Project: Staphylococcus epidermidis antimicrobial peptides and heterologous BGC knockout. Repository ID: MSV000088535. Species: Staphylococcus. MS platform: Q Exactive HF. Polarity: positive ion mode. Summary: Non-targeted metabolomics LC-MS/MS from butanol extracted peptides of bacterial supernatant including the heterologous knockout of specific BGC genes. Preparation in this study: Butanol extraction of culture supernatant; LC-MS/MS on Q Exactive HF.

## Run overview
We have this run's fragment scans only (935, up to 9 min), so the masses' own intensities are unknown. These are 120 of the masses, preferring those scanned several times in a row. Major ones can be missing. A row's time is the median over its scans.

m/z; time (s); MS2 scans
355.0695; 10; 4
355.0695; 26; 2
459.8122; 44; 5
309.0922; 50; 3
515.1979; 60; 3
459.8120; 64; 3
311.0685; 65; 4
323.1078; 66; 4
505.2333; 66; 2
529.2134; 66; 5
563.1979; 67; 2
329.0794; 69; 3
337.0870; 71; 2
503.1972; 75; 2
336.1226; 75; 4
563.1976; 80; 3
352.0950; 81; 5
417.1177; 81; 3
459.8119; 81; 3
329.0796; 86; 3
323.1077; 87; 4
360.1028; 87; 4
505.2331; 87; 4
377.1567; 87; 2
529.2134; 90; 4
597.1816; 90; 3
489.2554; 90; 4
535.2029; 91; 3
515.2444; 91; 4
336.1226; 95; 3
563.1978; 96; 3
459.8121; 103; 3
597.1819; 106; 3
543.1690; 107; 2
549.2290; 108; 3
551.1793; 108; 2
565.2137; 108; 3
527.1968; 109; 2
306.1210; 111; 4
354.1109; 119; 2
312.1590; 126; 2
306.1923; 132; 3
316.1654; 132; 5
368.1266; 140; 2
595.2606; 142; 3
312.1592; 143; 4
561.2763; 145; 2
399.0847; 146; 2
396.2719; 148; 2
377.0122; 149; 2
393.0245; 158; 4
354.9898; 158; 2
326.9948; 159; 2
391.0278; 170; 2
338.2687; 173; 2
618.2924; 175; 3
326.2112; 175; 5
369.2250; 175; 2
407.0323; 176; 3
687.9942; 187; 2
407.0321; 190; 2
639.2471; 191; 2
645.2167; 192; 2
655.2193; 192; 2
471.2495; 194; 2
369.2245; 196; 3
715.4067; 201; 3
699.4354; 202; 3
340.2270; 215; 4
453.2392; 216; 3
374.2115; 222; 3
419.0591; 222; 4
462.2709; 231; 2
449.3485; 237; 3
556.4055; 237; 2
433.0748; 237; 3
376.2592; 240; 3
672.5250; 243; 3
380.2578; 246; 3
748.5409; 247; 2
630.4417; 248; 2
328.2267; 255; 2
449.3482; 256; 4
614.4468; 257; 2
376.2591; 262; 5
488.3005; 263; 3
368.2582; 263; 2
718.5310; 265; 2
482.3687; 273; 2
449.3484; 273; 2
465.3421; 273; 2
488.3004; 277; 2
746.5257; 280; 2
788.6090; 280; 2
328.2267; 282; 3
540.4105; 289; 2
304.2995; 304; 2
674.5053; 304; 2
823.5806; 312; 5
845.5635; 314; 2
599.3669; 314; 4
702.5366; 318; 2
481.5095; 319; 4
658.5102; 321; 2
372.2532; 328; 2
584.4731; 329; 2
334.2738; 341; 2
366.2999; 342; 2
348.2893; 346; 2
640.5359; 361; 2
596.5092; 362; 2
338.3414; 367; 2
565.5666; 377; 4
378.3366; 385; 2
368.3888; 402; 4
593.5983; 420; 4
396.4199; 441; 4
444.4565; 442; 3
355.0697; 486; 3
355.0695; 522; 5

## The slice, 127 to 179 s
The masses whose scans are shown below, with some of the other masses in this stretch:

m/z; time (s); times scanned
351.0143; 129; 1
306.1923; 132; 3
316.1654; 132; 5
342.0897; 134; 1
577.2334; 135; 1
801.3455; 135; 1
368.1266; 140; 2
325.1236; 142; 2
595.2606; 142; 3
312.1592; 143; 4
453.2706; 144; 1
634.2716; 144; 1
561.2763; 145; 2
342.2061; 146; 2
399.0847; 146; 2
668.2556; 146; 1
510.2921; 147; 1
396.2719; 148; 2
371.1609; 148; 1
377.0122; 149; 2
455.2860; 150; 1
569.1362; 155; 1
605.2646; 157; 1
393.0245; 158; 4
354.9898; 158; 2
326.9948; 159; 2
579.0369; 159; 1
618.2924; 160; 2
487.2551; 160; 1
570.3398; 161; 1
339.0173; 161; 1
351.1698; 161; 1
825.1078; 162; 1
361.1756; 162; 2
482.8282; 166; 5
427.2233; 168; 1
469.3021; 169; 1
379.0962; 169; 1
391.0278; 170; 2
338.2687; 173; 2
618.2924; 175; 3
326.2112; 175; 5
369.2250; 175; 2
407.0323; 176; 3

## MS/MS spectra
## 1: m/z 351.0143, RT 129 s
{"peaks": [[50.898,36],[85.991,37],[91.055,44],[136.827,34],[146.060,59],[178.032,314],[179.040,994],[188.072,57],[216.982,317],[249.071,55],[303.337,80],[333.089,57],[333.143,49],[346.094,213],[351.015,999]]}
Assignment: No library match. Tentative formulas, best first: C12H13Cl2N2O6+ 0.08.

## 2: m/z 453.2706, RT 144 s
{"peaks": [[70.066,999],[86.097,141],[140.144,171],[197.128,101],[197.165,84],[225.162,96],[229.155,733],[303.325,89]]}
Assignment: C22H37N4O6+; most likely C22H36N4O6 as [M+H]+. No structure assigned.
Fragment ions: 229.155 C11H21N2O3+ | 197.165 C11H21N2O+ | 197.128 C10H17N2O2+ | 140.144 C9H18N+ | 86.097 C5H12N+ | 70.066 C4H8N+

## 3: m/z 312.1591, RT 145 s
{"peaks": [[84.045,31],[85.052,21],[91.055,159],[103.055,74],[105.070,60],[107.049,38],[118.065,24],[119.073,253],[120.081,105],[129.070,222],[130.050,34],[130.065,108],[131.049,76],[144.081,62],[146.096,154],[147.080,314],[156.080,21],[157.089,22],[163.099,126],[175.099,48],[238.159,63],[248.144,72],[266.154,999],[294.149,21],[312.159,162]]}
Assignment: C19H22NO3+; most likely C19H21NO3 as [M+H]+. No structure assigned.
Fragment ions: 312.159 C19H22NO3+ precursor | 248.144 C18H18N+ | 163.099 C10H13NO+• | 147.080 C10H11O+ | 146.096 C10H12N+ | 144.081 C10H10N+ | 131.049 C9H7O+ | 130.065 C9H8N+ | 129.070 C10H9+ | 120.081 C8H10N+ | 119.073 C8H9N+• | 105.070 C8H9+ | 103.055 C8H7+ | 91.055 C7H7+

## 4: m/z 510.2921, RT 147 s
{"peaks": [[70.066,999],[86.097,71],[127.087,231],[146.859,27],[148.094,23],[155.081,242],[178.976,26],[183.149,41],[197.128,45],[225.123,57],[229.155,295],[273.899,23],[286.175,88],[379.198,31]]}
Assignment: C24H40N5O7+; most likely C24H39N5O7 as [M+H]+. No structure assigned.
Fragment ions: 229.155 C11H21N2O3+ | 225.123 C11H17N2O3+ | 197.128 C10H17N2O2+ | 183.149 C10H19N2O+ | 155.081 C7H11N2O2+ | 127.087 C6H11N2O+ | 86.097 C5H12N+ | 70.066 C4H8N+

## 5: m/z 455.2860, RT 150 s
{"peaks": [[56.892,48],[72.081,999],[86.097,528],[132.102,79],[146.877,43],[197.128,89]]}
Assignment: The ion is C22H39N4O6+.
Fragment ions: 197.128 C10H17N2O2+ | 132.102 C6H14NO2+ | 86.097 C5H12N+ | 72.081 C4H10N+

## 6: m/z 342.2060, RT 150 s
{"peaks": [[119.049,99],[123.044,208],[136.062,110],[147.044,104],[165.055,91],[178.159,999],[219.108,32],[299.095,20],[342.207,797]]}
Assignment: The ion is C21H28NO3+. Class: Phenylpropanoic acids.
Fragment ions: 342.207 C21H28NO3+ precursor | 178.159 C12H20N+ | 165.055 C9H9O3+ | 147.044 C9H7O2+ | 123.044 C7H7O2+ | 119.049 C8H7O+

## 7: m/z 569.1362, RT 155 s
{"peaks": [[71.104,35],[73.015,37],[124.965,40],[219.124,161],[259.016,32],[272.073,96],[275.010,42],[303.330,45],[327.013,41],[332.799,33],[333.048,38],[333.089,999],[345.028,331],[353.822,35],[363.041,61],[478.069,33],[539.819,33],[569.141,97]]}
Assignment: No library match. Tentative formulas, best first: C22H25N4O14+ 0.10.

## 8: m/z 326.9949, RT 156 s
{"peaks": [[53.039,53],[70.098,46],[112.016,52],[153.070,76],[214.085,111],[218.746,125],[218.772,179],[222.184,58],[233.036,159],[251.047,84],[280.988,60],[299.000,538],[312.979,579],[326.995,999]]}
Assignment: Tentative composition C15H10ClNaO3P+. This scan alone may not settle the call.
Fragment ions: 326.995 C15H10ClNaO3P+ precursor | 312.979 C14H8ClNaO3P+ | 153.070 C12H9+ | 53.039 C4H5+

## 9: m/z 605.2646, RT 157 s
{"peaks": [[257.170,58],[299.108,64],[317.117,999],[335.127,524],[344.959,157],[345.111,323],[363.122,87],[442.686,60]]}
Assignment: Level 4: C35H38F2N2O3S | [M+H]+.
Fragment ions: 345.111 C23H18FS+ | 335.127 C22H20FS+ | 299.108 C21H15O2+ | 257.170 C13H25N2OS+

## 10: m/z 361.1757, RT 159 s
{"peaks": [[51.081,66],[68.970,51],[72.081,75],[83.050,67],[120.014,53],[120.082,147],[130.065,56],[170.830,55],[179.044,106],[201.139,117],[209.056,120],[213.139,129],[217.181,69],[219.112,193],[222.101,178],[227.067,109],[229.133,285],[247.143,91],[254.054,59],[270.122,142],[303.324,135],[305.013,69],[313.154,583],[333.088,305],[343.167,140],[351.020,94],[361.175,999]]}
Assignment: Tentative composition C19H25N2O5+.

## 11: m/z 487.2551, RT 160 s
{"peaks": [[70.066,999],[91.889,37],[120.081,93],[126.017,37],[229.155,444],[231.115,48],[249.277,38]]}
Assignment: The ion is C25H35N4O6+.
Fragment ions: 229.155 C11H21N2O3+ | 120.081 C8H10N+ | 70.066 C4H8N+

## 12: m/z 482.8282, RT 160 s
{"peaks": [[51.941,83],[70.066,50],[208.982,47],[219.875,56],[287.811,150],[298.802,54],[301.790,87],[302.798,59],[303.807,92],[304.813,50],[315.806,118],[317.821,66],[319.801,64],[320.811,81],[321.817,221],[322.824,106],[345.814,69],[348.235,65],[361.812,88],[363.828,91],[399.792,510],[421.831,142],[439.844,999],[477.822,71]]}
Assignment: Likely inorganic or metal-containing ion.

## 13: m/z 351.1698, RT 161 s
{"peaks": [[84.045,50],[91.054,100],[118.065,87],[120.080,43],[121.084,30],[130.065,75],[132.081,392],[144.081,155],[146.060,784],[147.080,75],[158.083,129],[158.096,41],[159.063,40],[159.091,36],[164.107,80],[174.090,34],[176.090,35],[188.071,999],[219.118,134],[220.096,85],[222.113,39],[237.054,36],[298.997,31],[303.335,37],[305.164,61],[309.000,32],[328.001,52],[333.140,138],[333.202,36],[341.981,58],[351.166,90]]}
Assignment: C21H23N2O3+; most likely C21H22N2O3 as [M+H]+. No structure assigned.
Fragment ions: 219.118 C17H15+ | 188.071 C11H10NO2+ | 164.107 C10H14NO+ | 158.096 C11H12N+ | 147.080 C10H11O+ | 146.060 C9H8NO+ | 144.081 C10H10N+ | 132.081 C9H10N+ | 130.065 C9H8N+ | 120.080 C8H10N+ | 118.065 C8H8N+ | 91.054 C7H7+ | 84.045 C4H6NO+

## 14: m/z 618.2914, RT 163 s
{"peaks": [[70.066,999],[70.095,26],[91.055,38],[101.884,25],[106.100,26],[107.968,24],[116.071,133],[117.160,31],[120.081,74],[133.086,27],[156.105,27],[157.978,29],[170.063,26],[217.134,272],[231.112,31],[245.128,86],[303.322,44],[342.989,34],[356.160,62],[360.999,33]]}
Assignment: C33H40N5O7+; most likely C33H39N5O7 as [M+H]+. No structure assigned.
Structure candidates for C33H39N5O7 [M+H]+, most likely first: O=C1CCC(C(=O)NC(Cc2ccccc2)C(=O)N2CCCC2C(=O)NC(Cc2ccccc2)C(=O)N2CCCC2C(=O)O)N1 (in silico) (0.12) | CC(O)C(=O)NC(Cc1c[nH]c2ccccc12)C(=O)N1CCCC1C(=O)NC(Cc1ccccc1)C(=O)N1CCCC1C(=O)O (in silico) (0.08) | not listed (0.80)
Fragment ions: 356.160 C19H22N3O4+ | 217.134 C13H17N2O+ | 120.081 C8H10N+ | 116.071 C5H10NO2+ | 70.066 C4H8N+

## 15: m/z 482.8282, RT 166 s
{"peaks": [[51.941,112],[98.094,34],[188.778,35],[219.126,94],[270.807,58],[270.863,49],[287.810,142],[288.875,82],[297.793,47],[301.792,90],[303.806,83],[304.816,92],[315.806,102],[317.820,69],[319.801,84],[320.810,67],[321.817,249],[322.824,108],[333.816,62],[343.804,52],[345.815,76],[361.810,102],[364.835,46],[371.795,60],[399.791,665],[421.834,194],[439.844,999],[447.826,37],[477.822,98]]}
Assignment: Likely inorganic or metal-containing ion.

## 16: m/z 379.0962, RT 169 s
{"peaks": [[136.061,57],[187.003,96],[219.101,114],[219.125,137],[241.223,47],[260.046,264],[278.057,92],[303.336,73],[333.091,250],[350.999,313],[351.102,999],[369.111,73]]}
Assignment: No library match. No formula scored well. Losses from the precursor: CO to 351.102, CH2O2 to 333.091.

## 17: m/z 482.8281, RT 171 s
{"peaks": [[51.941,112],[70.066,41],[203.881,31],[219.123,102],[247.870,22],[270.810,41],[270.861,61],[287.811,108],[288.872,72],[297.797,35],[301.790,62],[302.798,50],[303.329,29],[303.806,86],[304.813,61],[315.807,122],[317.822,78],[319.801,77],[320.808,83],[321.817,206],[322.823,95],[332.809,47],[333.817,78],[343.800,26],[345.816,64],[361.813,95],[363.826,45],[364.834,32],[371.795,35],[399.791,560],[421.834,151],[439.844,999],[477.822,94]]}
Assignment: Likely inorganic or metal-containing ion.

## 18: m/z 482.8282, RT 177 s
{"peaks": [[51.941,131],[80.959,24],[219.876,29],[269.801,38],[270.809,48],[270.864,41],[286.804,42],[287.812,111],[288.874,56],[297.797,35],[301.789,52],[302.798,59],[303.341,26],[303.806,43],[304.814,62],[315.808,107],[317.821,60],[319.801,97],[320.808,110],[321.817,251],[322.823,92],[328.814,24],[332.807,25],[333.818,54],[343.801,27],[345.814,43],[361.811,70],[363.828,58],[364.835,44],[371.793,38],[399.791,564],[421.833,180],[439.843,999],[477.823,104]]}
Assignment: Likely inorganic or metal-containing ion.

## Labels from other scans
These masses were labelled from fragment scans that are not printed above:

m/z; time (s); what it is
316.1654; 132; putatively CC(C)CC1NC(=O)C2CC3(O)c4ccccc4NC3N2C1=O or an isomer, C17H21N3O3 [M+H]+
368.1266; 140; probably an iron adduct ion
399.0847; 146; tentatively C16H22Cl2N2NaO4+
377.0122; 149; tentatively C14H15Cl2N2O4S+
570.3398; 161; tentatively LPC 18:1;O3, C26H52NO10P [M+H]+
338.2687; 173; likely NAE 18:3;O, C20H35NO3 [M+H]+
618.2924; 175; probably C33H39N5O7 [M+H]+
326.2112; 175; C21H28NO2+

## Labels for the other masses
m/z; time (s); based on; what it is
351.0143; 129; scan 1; unassigned
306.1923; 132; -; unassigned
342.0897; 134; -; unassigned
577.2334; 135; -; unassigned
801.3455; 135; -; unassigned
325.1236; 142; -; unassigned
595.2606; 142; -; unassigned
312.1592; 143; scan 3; probably C19H21NO3 [M+H]+
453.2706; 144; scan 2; probably C22H36N4O6 [M+H]+
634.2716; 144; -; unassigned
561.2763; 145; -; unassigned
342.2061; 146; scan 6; C21H28NO3+
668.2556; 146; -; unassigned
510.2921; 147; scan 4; probably C24H39N5O7 [M+H]+
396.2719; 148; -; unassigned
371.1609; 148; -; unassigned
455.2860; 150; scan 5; C22H39N4O6+
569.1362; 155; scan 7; unassigned
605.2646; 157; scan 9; probably C35H38F2N2O3S [M+H]+
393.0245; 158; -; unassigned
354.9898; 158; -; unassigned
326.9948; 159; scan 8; tentatively C15H10ClNaO3P+
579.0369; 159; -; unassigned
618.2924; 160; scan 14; probably C33H39N5O7 [M+H]+
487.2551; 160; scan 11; C25H35N4O6+
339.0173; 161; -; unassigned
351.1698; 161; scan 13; probably C21H22N2O3 [M+H]+
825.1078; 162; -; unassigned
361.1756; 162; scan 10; tentatively C19H25N2O5+
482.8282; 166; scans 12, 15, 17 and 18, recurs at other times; probably an inorganic or metal-containing ion (perhaps background, or a peak's tail)
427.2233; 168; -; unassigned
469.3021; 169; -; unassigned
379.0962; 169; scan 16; unassigned
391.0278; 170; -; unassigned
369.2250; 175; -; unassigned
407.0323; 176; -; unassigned